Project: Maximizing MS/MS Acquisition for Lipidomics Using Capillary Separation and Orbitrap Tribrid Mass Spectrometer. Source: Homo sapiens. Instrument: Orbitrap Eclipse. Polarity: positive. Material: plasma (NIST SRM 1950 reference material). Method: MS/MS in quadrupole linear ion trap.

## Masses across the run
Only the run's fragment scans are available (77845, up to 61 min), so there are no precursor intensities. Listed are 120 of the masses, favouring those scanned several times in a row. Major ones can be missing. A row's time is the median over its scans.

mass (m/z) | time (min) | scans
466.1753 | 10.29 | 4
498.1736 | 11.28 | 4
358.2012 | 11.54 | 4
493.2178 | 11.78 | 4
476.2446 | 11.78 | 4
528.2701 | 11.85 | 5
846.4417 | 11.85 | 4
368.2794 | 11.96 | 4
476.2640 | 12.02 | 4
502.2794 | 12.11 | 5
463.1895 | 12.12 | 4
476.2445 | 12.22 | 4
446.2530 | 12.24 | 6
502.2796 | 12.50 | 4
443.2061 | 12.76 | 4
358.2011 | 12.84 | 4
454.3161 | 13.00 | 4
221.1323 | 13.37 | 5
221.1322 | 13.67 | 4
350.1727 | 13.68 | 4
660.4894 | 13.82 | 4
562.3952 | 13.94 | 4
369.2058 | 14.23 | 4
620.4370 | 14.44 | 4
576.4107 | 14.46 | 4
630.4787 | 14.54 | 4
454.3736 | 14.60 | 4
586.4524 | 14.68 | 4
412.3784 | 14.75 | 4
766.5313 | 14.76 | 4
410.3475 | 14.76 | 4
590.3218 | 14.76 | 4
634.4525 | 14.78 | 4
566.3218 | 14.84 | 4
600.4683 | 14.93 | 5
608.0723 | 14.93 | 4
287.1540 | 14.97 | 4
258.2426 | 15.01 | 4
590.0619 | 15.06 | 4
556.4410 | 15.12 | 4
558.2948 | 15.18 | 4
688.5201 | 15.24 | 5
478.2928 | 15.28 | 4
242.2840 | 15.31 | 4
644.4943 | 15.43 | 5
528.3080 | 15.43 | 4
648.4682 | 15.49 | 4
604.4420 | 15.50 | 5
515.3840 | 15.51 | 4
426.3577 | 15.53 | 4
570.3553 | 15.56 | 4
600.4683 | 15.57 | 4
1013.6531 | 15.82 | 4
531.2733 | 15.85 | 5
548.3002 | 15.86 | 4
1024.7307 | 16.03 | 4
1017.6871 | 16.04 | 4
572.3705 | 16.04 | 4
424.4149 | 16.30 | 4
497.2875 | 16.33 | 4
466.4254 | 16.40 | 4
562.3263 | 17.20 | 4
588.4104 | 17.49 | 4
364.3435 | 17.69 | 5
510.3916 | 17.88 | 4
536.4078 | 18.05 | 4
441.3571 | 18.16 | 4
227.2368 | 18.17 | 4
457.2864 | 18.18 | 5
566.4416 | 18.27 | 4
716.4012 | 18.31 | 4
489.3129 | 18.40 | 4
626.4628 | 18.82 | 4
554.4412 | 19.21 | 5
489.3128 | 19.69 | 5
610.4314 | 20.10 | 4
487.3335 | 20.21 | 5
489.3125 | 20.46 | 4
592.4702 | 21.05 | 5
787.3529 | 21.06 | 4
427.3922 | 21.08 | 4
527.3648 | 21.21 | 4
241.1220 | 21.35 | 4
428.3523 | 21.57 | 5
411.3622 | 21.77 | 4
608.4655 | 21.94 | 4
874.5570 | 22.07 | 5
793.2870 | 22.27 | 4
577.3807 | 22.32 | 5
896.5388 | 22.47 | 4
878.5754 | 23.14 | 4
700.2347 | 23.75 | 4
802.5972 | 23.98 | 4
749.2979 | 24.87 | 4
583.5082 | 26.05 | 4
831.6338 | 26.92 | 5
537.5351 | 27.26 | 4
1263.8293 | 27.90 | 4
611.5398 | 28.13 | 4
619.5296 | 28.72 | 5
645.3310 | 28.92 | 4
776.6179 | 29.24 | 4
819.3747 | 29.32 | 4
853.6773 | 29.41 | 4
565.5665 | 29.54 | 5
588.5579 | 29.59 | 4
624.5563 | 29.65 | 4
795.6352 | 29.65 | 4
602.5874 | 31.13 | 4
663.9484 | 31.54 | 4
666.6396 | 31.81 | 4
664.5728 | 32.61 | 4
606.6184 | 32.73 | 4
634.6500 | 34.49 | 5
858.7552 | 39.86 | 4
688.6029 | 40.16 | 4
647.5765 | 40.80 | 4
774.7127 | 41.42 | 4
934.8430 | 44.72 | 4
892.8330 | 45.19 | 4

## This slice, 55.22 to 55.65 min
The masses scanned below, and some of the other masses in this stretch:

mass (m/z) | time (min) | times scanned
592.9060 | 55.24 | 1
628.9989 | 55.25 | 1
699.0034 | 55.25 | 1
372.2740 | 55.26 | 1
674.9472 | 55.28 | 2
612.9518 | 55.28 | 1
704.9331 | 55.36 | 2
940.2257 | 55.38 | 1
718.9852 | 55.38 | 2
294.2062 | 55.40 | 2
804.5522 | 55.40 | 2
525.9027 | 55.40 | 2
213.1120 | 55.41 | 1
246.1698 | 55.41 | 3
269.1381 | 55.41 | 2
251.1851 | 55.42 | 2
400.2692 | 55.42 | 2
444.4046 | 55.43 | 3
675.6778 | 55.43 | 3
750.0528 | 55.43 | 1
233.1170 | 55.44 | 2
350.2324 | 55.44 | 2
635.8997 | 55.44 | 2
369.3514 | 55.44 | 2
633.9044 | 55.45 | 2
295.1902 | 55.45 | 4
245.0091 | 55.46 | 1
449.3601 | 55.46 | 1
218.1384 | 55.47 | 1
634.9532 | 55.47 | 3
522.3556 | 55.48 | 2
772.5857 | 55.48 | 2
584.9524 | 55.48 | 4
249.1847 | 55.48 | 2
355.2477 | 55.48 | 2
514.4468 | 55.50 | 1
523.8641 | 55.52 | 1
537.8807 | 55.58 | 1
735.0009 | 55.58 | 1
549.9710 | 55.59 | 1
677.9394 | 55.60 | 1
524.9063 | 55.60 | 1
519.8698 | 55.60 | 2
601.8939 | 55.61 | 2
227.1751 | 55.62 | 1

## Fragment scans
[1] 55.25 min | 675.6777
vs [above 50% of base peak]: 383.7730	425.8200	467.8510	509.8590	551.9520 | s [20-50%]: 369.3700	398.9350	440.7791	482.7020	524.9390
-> Likely inorganic or metal-containing ion. (p = 0.65)

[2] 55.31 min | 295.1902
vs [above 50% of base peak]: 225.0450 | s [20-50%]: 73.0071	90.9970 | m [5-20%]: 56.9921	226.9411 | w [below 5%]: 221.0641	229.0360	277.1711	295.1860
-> Likely siloxane background ion. A better scan would help confirm this. (p = 0.93)

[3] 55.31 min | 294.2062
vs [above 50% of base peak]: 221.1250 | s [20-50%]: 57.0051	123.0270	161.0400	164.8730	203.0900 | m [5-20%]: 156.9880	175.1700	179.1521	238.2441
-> Best ion formula, uncertain: C17H28NO3+. Much of the strong signal is not assigned to this ion.

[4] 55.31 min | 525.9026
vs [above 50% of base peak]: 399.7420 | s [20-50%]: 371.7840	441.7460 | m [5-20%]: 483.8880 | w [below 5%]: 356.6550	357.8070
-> Likely inorganic or metal-containing ion. (p = 0.80)

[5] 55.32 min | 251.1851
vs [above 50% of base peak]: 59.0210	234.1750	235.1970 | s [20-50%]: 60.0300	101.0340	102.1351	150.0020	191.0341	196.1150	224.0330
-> No confident formula. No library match.

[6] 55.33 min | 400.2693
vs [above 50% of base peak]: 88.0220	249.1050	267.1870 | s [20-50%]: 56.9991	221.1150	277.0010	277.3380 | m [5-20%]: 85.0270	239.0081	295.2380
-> Best ion formula, uncertain: C21H38NO6+. A better scan would help confirm this. Much of the strong signal is not assigned to this ion.

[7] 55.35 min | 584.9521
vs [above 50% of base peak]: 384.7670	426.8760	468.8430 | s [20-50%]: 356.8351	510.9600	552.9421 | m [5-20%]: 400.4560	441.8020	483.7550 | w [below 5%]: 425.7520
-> Likely inorganic or metal-containing ion. (p = 0.65)

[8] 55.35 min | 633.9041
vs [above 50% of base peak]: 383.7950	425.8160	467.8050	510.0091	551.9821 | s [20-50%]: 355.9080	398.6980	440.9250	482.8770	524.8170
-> Likely inorganic or metal-containing ion. (p = 0.65)

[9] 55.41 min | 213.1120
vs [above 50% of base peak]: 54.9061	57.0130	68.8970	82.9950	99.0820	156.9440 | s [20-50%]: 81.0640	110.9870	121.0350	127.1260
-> No confident formula. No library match.

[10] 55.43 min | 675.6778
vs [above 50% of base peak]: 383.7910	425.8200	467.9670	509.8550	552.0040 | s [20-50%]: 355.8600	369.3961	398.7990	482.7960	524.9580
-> Likely inorganic or metal-containing ion. (p = 0.65)

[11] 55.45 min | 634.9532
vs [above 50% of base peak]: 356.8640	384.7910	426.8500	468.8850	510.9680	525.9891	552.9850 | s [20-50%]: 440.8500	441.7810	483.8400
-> Likely inorganic or metal-containing ion. (p = 0.65)

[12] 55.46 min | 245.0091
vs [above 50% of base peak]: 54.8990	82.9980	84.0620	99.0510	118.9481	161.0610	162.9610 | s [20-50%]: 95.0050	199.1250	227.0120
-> No confident formula. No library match.

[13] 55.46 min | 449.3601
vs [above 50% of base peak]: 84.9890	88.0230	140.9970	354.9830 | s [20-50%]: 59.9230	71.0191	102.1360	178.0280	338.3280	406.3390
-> Best ion formula, uncertain: C26H50NaO4+. This ion alone may not settle the call. Much of the strong signal is not assigned to this ion.

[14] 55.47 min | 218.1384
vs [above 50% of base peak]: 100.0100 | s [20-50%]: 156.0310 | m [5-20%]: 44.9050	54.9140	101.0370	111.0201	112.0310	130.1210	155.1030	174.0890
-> Best ion formula, uncertain: C10H20NO4+. Much of the strong signal is not assigned to this ion.

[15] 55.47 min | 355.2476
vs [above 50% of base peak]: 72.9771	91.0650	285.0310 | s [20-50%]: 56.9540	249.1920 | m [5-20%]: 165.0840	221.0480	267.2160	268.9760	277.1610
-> Likely siloxane background ion. A better scan would help confirm this. (p = 0.93)

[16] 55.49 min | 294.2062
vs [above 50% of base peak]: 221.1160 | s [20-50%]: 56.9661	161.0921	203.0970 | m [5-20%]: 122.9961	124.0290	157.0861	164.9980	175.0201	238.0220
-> Composition C17H28NO3+; not identified further. Much of the strong signal is not assigned to this ion.

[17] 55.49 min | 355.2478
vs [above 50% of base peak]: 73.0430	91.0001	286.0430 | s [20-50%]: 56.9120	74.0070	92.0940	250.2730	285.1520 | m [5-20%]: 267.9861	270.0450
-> Likely siloxane background ion. A better scan would help confirm this. (p = 0.93)

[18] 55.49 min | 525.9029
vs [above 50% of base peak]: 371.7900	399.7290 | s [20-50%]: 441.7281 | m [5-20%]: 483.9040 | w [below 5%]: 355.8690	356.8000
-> Likely inorganic or metal-containing ion. A better scan would help confirm this. (p = 0.78)

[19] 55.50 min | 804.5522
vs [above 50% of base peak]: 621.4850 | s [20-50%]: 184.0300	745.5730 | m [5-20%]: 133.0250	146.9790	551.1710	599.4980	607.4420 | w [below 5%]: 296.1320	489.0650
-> Best ion formula, uncertain: C44H80NNaO8P+. (p = 0.66).
Assigned peaks: 133.0250 = C6H6NaO2+ | 599.4980 = C37H68NaO4+

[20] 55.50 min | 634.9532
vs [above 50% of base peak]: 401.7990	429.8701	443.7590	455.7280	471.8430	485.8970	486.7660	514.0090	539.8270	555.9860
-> Likely inorganic or metal-containing ion. (p = 0.65)

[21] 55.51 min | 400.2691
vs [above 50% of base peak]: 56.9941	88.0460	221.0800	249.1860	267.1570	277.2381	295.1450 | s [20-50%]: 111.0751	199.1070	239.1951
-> Best ion formula, uncertain: C21H38NO6+. Much of the strong signal is not assigned to this ion.

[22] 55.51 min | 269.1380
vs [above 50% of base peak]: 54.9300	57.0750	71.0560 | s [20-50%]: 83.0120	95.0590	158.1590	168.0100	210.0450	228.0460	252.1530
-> No confident formula. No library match.

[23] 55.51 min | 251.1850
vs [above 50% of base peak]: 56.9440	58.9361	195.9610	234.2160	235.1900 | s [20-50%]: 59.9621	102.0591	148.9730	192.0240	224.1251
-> No confident formula. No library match.

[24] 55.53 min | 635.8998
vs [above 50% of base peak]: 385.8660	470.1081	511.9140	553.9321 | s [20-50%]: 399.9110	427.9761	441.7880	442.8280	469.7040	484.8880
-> Likely inorganic or metal-containing ion. (p = 0.65)

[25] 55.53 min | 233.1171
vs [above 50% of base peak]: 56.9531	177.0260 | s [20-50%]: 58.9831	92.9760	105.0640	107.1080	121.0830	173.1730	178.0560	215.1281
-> No confident formula. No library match.

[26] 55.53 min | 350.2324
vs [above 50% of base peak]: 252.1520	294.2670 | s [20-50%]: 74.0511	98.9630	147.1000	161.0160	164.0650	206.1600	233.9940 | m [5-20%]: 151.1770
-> Best ion formula, uncertain: C20H32NO4+. Much of the strong signal is not assigned to this ion.

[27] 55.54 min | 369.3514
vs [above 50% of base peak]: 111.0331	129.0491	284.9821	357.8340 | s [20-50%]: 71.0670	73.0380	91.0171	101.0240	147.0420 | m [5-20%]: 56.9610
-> Best ion formula, uncertain: C27H45+. May be an in-source fragment. Much of the strong signal is not assigned to this ion.

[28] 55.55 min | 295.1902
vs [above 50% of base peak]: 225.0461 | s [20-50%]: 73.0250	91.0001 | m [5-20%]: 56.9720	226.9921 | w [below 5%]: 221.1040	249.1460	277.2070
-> Likely siloxane background ion. A better scan would help confirm this. (p = 0.93)

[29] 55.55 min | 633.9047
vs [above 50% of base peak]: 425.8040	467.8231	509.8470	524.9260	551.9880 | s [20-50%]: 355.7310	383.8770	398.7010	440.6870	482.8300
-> Likely inorganic or metal-containing ion. (p = 0.65)

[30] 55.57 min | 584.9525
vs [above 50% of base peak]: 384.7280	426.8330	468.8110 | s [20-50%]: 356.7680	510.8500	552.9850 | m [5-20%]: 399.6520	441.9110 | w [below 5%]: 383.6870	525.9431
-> Likely inorganic or metal-containing ion. (p = 0.65)

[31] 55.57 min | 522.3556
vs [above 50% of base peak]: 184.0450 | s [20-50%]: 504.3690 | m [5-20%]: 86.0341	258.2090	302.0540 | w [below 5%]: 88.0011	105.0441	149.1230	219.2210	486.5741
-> Best ion formula, uncertain: C26H53NO7P+.

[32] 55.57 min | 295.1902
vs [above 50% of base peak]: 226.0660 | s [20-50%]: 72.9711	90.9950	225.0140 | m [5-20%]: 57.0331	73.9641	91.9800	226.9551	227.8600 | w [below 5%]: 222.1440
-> Likely siloxane background ion. A better scan would help confirm this. (p = 0.93)

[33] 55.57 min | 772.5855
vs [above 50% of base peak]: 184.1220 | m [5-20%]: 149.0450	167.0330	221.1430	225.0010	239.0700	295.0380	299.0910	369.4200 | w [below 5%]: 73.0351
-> Best ion formula, uncertain: C43H83NO8P+. A better scan would help confirm this. Much of the strong signal is not assigned to this ion.

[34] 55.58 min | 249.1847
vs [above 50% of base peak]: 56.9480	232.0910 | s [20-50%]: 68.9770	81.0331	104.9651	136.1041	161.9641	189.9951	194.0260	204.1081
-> No confident formula. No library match.

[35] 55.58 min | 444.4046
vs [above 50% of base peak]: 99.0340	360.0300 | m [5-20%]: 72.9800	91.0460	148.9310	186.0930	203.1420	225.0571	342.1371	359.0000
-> Best ion formula, uncertain: C26H54NO4+. Much of the strong signal is not assigned to this ion.

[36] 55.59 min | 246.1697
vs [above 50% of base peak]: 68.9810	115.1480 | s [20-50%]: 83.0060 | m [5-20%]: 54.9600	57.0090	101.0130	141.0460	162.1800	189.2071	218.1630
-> Best ion formula, uncertain: C12H24NO4+. Much of the strong signal is not assigned to this ion.

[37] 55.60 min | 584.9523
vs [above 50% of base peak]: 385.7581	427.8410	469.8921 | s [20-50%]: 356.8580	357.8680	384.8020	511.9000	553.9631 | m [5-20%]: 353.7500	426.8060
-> Likely inorganic or metal-containing ion. (p = 0.65)

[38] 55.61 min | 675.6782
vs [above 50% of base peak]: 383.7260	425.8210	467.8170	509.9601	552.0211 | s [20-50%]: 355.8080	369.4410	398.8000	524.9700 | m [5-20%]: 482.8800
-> Likely inorganic or metal-containing ion. (p = 0.65)

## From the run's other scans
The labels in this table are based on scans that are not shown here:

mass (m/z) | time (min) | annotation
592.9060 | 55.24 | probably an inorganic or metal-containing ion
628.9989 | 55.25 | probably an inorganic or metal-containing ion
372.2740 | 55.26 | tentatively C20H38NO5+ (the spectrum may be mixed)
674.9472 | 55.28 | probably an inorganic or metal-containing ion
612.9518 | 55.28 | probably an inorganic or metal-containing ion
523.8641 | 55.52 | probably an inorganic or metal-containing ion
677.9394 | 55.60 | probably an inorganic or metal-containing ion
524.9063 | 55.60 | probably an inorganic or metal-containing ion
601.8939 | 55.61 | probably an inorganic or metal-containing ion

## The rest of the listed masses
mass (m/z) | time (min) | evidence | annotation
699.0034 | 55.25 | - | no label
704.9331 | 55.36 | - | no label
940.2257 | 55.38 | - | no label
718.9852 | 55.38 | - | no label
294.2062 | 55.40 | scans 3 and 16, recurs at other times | tentatively C17H28NO3+ (the spectrum may be mixed) (perhaps background, or a peak's tail)
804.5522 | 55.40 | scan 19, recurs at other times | tentatively C44H80NNaO8P+ (perhaps background, or a peak's tail)
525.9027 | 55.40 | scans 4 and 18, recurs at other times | probably an inorganic or metal-containing ion (perhaps background, or a peak's tail)
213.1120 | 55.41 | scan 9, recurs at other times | no label (perhaps background, or a peak's tail)
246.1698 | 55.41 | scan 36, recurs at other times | tentatively C12H24NO4+ (the spectrum may be mixed) (perhaps background, or a peak's tail)
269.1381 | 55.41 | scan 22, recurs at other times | no label (perhaps background, or a peak's tail)
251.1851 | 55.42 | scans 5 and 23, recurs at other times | no label (perhaps background, or a peak's tail)
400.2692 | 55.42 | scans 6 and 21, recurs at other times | tentatively C21H38NO6+ (the spectrum may be mixed) (perhaps background, or a peak's tail)
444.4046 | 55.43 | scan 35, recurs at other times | tentatively C26H54NO4+ (the spectrum may be mixed) (perhaps background, or a peak's tail)
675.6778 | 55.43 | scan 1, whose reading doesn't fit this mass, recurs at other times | no label (perhaps background, or a peak's tail)
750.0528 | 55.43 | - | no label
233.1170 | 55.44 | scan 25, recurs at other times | no label (perhaps background, or a peak's tail)
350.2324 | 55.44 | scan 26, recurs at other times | tentatively C20H32NO4+ (the spectrum may be mixed) (perhaps background, or a peak's tail)
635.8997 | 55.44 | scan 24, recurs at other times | probably an inorganic or metal-containing ion (perhaps background, or a peak's tail)
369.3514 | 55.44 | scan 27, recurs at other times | tentatively C27H45+ (the spectrum may be mixed) (perhaps background, or a peak's tail)
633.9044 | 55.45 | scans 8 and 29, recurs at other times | probably an inorganic or metal-containing ion (perhaps background, or a peak's tail)
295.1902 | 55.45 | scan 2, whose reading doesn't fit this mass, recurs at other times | no label (perhaps background, or a peak's tail)
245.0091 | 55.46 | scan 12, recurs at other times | no label (perhaps background, or a peak's tail)
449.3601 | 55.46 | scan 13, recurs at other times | tentatively C26H50NaO4+ (the spectrum may be mixed) (perhaps background, or a peak's tail)
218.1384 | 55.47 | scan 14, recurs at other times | tentatively C10H20NO4+ (the spectrum may be mixed) (perhaps background, or a peak's tail)
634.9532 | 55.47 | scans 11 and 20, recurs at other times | probably an inorganic or metal-containing ion (perhaps background, or a peak's tail)
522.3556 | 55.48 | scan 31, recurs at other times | tentatively C26H53NO7P+ (perhaps background, or a peak's tail)
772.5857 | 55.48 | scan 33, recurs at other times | tentatively C43H83NO8P+ (the spectrum may be mixed) (perhaps background, or a peak's tail)
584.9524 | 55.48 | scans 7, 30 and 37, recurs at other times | probably an inorganic or metal-containing ion (perhaps background, or a peak's tail)
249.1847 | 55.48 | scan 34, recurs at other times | no label (perhaps background, or a peak's tail)
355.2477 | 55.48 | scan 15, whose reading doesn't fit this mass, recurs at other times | no label (perhaps background, or a peak's tail)
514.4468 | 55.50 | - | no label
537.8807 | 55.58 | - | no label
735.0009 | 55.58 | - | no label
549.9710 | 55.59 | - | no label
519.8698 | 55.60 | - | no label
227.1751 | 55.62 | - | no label